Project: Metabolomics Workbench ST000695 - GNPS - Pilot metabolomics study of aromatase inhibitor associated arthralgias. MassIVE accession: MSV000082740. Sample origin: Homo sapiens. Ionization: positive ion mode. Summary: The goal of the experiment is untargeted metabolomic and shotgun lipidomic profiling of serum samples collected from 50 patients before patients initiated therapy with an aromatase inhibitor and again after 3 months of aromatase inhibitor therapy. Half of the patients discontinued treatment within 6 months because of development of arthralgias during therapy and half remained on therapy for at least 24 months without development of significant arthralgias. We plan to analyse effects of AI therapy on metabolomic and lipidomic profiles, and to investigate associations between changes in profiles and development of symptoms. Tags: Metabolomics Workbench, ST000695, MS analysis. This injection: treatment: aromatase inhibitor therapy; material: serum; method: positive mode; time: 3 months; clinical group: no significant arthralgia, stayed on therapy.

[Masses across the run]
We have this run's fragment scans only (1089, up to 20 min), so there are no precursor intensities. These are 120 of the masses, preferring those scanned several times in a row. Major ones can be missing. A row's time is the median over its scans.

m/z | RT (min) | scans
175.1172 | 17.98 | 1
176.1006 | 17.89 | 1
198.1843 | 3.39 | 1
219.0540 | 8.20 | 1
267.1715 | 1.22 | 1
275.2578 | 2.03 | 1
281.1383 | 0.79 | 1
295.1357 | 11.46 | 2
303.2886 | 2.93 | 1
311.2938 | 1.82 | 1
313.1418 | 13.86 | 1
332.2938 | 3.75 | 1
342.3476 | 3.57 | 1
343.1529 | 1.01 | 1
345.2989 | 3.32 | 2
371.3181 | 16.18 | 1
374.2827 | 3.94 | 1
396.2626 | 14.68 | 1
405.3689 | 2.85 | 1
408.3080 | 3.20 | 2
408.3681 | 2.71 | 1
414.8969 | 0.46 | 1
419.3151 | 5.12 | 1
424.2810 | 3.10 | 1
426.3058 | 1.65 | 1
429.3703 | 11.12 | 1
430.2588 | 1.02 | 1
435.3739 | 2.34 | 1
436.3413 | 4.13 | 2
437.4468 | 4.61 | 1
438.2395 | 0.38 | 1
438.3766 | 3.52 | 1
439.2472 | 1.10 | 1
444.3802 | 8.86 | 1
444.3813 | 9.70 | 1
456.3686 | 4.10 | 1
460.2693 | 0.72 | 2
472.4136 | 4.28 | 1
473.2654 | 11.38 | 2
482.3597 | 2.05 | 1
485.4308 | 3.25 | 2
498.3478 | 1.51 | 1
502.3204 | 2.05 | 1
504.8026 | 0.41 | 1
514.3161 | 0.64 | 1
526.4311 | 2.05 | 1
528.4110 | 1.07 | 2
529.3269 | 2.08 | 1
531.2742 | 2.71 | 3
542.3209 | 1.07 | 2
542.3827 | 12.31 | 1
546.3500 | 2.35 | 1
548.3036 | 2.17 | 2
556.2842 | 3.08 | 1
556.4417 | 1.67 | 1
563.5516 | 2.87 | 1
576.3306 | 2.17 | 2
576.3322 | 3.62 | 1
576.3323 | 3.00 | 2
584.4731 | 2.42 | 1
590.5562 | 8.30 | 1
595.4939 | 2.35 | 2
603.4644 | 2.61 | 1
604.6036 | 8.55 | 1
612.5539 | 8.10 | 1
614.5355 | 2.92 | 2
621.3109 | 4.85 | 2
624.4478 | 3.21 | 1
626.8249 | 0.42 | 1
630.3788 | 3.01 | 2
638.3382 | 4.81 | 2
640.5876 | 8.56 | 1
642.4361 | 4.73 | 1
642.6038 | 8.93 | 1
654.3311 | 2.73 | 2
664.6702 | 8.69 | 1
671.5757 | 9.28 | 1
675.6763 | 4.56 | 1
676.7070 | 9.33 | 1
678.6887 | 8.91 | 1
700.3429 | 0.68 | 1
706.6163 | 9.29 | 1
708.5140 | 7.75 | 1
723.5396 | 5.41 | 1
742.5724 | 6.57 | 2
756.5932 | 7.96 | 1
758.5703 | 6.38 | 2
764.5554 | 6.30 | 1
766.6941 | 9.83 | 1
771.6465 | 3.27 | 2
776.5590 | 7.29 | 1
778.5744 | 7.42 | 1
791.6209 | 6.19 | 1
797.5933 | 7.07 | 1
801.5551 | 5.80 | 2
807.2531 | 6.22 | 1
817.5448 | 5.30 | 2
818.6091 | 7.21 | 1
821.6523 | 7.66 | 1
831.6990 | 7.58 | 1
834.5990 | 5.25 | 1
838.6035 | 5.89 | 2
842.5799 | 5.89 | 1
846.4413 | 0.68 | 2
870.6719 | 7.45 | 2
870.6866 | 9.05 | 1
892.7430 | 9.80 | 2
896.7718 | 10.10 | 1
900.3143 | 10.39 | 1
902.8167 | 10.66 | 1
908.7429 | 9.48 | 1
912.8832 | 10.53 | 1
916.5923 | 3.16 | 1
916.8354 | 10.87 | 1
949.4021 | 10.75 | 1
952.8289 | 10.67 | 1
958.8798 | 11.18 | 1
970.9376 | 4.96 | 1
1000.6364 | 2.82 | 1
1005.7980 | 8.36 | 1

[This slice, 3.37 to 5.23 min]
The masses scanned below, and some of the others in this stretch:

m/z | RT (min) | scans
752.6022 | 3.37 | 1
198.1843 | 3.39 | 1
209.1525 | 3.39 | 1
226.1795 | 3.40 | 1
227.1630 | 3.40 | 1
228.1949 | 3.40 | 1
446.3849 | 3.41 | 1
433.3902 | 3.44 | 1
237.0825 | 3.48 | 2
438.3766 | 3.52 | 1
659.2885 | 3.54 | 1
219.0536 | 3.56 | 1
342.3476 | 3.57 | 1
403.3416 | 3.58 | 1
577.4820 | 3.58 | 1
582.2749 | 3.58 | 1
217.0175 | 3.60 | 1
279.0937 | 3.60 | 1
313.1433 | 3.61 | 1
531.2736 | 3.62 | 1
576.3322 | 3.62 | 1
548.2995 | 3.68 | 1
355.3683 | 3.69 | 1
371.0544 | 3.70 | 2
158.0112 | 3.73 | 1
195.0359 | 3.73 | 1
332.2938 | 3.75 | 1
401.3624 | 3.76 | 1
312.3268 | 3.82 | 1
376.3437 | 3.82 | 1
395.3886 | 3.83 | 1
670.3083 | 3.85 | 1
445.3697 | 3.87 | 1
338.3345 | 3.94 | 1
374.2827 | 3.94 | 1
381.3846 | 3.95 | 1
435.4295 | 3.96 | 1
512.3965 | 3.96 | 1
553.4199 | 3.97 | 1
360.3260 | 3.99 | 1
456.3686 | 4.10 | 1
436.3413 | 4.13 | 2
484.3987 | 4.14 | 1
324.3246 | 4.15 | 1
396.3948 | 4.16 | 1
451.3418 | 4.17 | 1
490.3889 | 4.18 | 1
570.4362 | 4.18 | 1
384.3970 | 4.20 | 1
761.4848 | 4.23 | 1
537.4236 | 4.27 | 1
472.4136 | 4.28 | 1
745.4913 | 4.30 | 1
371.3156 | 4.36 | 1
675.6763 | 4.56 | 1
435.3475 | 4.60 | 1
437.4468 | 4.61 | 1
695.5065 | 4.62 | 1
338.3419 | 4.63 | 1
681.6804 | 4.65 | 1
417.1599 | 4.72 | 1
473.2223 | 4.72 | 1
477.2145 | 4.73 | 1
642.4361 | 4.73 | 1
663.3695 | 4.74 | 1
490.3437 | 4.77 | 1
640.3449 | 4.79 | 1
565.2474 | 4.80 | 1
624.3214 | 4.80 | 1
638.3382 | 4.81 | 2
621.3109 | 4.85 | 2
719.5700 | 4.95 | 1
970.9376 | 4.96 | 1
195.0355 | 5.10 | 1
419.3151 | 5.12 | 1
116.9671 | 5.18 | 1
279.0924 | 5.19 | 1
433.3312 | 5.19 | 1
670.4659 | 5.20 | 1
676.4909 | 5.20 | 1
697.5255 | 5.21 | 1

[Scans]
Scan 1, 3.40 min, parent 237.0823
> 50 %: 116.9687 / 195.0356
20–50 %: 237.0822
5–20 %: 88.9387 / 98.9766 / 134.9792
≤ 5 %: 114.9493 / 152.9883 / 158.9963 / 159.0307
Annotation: Reads as inorganic or metal-containing ion. Confidence 0.93.

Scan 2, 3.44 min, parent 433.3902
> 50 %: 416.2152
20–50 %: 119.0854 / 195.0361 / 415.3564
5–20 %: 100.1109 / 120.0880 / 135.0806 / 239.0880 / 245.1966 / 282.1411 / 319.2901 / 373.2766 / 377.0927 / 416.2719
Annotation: Small ions: 119.0854 C9H11+, 100.1109 C6H14N+.

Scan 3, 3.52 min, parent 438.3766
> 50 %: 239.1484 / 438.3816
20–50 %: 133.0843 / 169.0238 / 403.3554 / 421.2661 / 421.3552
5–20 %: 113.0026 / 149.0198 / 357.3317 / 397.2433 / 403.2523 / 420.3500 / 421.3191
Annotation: Small ions: 169.0238 C6H5N2O4+.

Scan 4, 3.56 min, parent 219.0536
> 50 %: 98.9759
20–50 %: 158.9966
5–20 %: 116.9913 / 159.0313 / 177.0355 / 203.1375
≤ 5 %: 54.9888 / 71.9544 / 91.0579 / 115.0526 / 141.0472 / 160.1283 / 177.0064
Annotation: Reads as metal adduct ion. Confidence 0.60.

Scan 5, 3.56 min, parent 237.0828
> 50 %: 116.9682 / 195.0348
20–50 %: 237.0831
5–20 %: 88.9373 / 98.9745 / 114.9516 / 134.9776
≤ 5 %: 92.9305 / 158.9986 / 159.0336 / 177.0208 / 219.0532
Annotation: Reads as inorganic or metal-containing ion. Confidence 0.93.

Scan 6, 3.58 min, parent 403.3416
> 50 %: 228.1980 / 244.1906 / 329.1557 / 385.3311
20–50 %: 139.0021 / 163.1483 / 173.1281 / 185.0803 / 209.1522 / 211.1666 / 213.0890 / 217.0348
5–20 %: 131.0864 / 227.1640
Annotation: Ion formula C23H47O5+; adduct and structure open. A better scan would help confirm this.

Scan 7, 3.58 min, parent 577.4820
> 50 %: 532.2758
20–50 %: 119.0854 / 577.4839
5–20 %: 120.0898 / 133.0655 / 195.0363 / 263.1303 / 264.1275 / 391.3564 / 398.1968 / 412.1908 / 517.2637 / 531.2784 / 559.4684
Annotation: Best ion formula, uncertain: C36H65O5+. A better scan would help confirm this.

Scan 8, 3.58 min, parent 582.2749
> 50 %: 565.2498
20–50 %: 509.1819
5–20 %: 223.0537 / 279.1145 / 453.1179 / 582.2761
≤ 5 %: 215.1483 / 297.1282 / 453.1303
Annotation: Best ion formula, uncertain: C29H46NO7P2+. Confidence 0.59.
Peak assignments: 582.2761 C29H46NO7P2+ precursor | 565.2498 C29H43O7P2+ (NH3 lost) | 509.1819 C25H35O7P2+ (C4H11N lost)

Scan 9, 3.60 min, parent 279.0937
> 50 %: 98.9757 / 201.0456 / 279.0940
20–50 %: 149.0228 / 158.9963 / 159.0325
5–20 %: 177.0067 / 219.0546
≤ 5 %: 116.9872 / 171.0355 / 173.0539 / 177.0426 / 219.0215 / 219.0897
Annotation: Ion formula C18H16OP+; adduct and structure open. Much of the strong signal is not assigned to this ion.

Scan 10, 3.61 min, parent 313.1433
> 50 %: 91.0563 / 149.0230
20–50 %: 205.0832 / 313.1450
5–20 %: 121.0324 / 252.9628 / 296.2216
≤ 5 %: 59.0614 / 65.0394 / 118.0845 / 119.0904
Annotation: Best ion formula, uncertain: C19H21O4+. A better scan would help confirm this.

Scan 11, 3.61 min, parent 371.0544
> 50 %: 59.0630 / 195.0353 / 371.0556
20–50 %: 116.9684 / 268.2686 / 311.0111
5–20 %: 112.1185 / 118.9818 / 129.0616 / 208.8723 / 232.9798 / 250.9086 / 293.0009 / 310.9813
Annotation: Reads as metal adduct ion. A better scan would help confirm this. Confidence 0.76.

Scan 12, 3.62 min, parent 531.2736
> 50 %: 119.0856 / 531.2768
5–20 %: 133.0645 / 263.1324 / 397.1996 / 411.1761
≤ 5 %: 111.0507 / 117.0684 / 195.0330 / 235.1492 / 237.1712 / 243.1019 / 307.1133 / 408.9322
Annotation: Best ion formula, uncertain: C33H39O6+. Another ion of the same compound would help confirm this. Confidence 0.85.
Peak assignments: 531.2768 C33H39O6+ precursor | 397.1996 C24H29O5+ | 235.1492 C18H19+ | 133.0645 C9H9O+ | 119.0856 C9H11+

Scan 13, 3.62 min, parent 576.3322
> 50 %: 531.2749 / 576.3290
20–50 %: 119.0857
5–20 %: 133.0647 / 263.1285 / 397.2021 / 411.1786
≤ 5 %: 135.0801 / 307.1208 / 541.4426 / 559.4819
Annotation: Mass differences fit C2H7N to 531.2749. Small ions: 119.0857 C9H11+. Tentative formulas, best first: C35H46NO6+, score 0.27.

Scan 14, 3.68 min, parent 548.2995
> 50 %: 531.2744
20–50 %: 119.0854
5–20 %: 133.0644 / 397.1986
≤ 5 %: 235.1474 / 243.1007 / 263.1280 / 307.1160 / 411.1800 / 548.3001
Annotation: Ion C33H42NO6+, likely [M+NH4]+ of C33H38O6; structure open. Confidence 0.90.
Peak assignments: 548.3001 C33H42NO6+ precursor | 531.2744 C33H39O6+ (NH3 lost) | 397.1986 C24H29O5+ | 133.0644 C9H9O+ | 119.0854 C9H11+

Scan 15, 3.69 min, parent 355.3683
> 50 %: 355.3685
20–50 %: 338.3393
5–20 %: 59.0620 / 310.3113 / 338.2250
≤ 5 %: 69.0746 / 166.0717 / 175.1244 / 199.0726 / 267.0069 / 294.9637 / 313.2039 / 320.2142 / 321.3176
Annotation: Best ion formula, uncertain: C22H47N2O+. Confidence 0.80.
Peak assignments: 355.3685 C22H47N2O+ precursor | 338.3393 C22H44NO+ (NH3 lost) | 310.3113 C20H40NO+ (C2H7N lost)

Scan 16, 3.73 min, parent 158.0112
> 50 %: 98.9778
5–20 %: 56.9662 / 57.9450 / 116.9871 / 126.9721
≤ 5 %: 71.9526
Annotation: Reads as calcium adduct ion (CaC4H8NO3+). Confidence 0.87.

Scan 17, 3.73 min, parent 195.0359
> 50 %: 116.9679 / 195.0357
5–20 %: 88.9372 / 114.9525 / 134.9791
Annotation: Reads as inorganic or metal-containing ion. Confidence 0.80.

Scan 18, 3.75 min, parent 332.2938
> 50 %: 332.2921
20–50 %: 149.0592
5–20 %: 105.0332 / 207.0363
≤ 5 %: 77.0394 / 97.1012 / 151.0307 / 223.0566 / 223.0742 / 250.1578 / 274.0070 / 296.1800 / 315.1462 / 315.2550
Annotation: Best ion formula, uncertain: C20H39NNaO+. Another ion of the same compound would help confirm this.

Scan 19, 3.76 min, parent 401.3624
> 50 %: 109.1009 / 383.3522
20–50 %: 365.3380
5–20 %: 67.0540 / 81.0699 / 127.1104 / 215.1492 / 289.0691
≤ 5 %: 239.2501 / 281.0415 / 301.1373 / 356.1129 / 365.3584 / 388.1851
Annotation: Mass differences fit H2O to 383.3522. Small ions: 109.1009 C8H13+, 81.0699 C6H9+, 67.0540 C5H7+.

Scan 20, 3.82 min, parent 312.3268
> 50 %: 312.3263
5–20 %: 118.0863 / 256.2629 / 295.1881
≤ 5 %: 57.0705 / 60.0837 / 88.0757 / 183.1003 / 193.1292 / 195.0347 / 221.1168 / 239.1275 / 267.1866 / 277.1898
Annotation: Best ion formula, uncertain: C20H42NO+. This spectrum alone may not be enough to confirm it.

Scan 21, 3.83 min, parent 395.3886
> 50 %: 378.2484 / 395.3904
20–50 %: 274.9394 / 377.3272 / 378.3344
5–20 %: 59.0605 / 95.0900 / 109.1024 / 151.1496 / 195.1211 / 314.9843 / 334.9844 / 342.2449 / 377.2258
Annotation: Small ions: 151.1496 C11H19+, 109.1024 C8H13+, 59.0605 C2H7N2+.

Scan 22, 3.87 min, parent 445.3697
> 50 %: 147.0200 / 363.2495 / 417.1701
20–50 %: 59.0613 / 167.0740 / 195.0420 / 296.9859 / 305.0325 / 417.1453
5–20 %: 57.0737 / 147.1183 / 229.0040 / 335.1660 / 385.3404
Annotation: Small ions: 147.1183 C11H15+, 59.0613 C2H7N2+.

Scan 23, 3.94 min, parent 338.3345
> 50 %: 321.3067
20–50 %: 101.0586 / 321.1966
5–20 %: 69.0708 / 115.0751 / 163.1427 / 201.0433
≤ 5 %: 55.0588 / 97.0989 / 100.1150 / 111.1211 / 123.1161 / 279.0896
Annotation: Mass differences fit NH3 to 321.3067. Small ions: 69.0708 C5H9+.

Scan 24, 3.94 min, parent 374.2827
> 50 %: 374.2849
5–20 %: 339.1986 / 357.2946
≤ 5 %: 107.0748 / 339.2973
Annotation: Best ion formula, uncertain: C22H41KNO+. Another ion of the same compound would help confirm this.

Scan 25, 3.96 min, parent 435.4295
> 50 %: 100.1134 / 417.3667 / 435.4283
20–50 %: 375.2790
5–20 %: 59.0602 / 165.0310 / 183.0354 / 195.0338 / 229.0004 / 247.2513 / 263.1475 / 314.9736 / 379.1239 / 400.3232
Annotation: Small ions: 100.1134 C6H14N+, 59.0602 C2H7N2+.

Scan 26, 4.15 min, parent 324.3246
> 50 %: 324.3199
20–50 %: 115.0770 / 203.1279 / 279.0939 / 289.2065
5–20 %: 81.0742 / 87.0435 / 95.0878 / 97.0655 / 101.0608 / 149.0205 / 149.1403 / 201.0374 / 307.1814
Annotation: Small ions: 101.0608 C5H9O2+, 87.0435 C4H7O2+.

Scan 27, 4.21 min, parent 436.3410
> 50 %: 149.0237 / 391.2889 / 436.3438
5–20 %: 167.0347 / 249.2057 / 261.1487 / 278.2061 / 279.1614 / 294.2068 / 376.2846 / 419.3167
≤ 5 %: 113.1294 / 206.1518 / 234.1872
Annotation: Best ion formula, uncertain: C26H46NO4+. Confidence 0.77.
Peak assignments: 436.3438 C26H46NO4+ precursor | 419.3167 C26H43O4+ (NH3 lost) | 376.2846 C23H38NO3+ (C3H8O lost) | 294.2068 C17H28NO3+ | 279.1614 C16H23O4+ | 249.2057 C13H29O4+ | 234.1872 C15H24NO+ | 167.0347 C8H7O4+ | 149.0237 C8H5O3+

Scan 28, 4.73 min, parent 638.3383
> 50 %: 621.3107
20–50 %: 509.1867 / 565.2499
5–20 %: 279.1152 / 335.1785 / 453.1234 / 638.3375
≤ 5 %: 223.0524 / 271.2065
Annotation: Best ion formula, uncertain: C33H54NO7P2+. Confidence 0.59.
Possible structures for C33H50O7P2 [M+NH4]+ (probability): CC(C)(C)c1ccc(OP2OCC3(CO2)COP(=O)(Oc2ccc(C(C)(C)C)cc2C(C)(C)C)OC3)c(C(C)(C)C)c1 0.39 | none of these 0.61
Peak assignments: 638.3375 C33H54NO7P2+ precursor | 621.3107 C33H51O7P2+ (NH3 lost) | 565.2499 C29H43O7P2+ (C4H11N lost) | 509.1867 C25H35O7P2+ | 453.1234 C21H27O7P2+ | 271.2065 C19H27O+ | 223.0524 C11H12O3P+

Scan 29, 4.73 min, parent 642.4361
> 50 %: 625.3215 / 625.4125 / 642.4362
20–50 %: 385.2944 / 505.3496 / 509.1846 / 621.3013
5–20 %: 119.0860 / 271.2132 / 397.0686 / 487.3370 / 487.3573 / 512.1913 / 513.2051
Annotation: Mass differences fit NH3 to 625.4125. Small ions: 119.0860 C9H11+.

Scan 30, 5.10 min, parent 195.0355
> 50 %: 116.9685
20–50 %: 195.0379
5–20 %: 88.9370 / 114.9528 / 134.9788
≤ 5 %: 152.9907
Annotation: Reads as inorganic or metal-containing ion. Confidence 0.80.

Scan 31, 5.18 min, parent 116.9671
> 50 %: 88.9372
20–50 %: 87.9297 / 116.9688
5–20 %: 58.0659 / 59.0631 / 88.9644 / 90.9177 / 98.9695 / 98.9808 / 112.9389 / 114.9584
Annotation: Reads as inorganic or metal-containing ion. Confidence 0.80.

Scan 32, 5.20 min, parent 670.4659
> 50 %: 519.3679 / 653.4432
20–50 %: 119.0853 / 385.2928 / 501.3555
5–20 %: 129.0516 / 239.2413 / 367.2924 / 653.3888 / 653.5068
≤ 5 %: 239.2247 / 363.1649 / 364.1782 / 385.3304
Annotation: Best ion formula, uncertain: C40H64NO7+. Confidence 0.62.
Peak assignments: 653.4432 C40H61O7+ (NH3 lost) | 519.3679 C31H51O6+ | 501.3555 C31H49O5+ | 385.2928 C22H41O5+ | 364.1782 C19H26NO6+ | 119.0853 C9H11+

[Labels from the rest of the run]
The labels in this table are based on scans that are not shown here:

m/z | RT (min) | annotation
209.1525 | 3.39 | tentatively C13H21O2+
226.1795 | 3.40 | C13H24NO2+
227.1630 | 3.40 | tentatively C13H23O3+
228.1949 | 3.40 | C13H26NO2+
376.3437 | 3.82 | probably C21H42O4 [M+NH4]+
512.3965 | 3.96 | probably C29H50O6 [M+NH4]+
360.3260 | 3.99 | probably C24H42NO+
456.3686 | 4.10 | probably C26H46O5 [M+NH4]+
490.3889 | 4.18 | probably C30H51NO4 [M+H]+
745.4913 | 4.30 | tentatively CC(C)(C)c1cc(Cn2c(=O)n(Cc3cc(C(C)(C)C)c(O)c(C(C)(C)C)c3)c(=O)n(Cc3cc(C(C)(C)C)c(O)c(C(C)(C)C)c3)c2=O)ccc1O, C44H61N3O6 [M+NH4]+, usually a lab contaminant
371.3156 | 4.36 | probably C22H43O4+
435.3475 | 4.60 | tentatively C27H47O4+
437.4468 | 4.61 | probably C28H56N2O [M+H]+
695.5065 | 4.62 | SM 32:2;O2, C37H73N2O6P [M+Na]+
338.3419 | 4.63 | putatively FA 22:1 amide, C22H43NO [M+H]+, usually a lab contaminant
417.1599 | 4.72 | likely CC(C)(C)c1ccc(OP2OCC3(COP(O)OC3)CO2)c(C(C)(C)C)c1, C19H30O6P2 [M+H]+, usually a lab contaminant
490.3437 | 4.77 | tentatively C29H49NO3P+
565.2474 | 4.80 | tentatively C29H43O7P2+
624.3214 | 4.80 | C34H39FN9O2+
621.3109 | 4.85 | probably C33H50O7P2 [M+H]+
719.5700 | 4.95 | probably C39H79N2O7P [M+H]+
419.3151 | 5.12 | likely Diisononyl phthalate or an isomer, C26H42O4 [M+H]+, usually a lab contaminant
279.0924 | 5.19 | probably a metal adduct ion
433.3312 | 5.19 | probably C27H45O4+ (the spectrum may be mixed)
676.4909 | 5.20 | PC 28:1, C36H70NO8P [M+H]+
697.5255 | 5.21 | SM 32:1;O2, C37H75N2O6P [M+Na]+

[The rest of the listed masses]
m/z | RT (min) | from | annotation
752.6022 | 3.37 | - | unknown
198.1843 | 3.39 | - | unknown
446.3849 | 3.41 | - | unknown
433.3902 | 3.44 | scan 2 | unknown
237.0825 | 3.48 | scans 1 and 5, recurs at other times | probably an inorganic or metal-containing ion (perhaps background, or a peak's tail)
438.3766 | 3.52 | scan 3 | unknown
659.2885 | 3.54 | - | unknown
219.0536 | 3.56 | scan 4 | probably a metal adduct ion
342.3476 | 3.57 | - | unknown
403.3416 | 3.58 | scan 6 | probably C23H47O5+
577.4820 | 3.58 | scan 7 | tentatively C36H65O5+
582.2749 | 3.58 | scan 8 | tentatively C29H46NO7P2+
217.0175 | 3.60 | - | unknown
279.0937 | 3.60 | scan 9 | probably C18H16OP+ (the spectrum may be mixed)
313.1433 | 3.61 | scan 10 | tentatively C19H21O4+
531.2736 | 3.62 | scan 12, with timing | probably [M+H]+ of the molecule that gives 548.2995 (C33H38O6)
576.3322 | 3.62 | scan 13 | unknown
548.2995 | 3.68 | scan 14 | probably C33H38O6 [M+NH4]+
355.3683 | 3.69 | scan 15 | tentatively C22H47N2O+
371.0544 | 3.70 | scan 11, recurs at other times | probably a metal adduct ion (perhaps background, or a peak's tail)
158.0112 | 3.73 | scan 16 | probably a calcium adduct ion
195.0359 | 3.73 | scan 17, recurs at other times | probably an inorganic or metal-containing ion (perhaps background, or a peak's tail)
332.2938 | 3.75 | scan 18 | tentatively C20H39NNaO+
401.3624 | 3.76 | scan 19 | unknown
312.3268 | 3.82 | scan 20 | tentatively C20H42NO+
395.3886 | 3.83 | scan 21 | unknown
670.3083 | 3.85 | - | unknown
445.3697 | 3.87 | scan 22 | unknown
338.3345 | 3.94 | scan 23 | unknown
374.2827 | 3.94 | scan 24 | tentatively C22H41KNO+
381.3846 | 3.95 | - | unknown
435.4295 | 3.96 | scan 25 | unknown
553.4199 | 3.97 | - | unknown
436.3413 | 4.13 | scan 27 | tentatively C26H46NO4+
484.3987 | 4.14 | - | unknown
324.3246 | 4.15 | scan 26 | unknown
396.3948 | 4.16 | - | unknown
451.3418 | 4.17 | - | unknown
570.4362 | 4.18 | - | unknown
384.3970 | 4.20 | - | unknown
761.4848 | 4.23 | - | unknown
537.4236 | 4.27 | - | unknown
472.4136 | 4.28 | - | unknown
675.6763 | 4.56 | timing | probably [2M+H]+ of the molecule that gives 338.3419 (putatively FA 22:1 amide), usually a lab contaminant
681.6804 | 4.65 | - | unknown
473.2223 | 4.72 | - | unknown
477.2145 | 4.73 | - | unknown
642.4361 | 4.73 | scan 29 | unknown
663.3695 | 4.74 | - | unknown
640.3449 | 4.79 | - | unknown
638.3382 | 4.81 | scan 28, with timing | probably [M+NH4]+ of the molecule that gives 621.3109 (C33H50O7P2)
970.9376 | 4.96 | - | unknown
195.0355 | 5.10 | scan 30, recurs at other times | probably an inorganic or metal-containing ion (perhaps background, or a peak's tail)
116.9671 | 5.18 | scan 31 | probably an inorganic or metal-containing ion
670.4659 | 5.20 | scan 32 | tentatively C40H64NO7+

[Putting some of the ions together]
- At 3.68 min, 2 masses probably come from one molecule, C33H38O6: 548.2995 [M+NH4]+ and 531.2736 [M+H]+.
- At 4.63 min, 2 masses probably come from one molecule, putatively FA 22:1 amide (C22H43NO), usually a lab contaminant: 338.3419 [M+H]+ and 675.6763 [2M+H]+.
- At 4.85 min, 2 masses probably come from one molecule, C33H50O7P2: 621.3109 [M+H]+ and 638.3382 [M+NH4]+.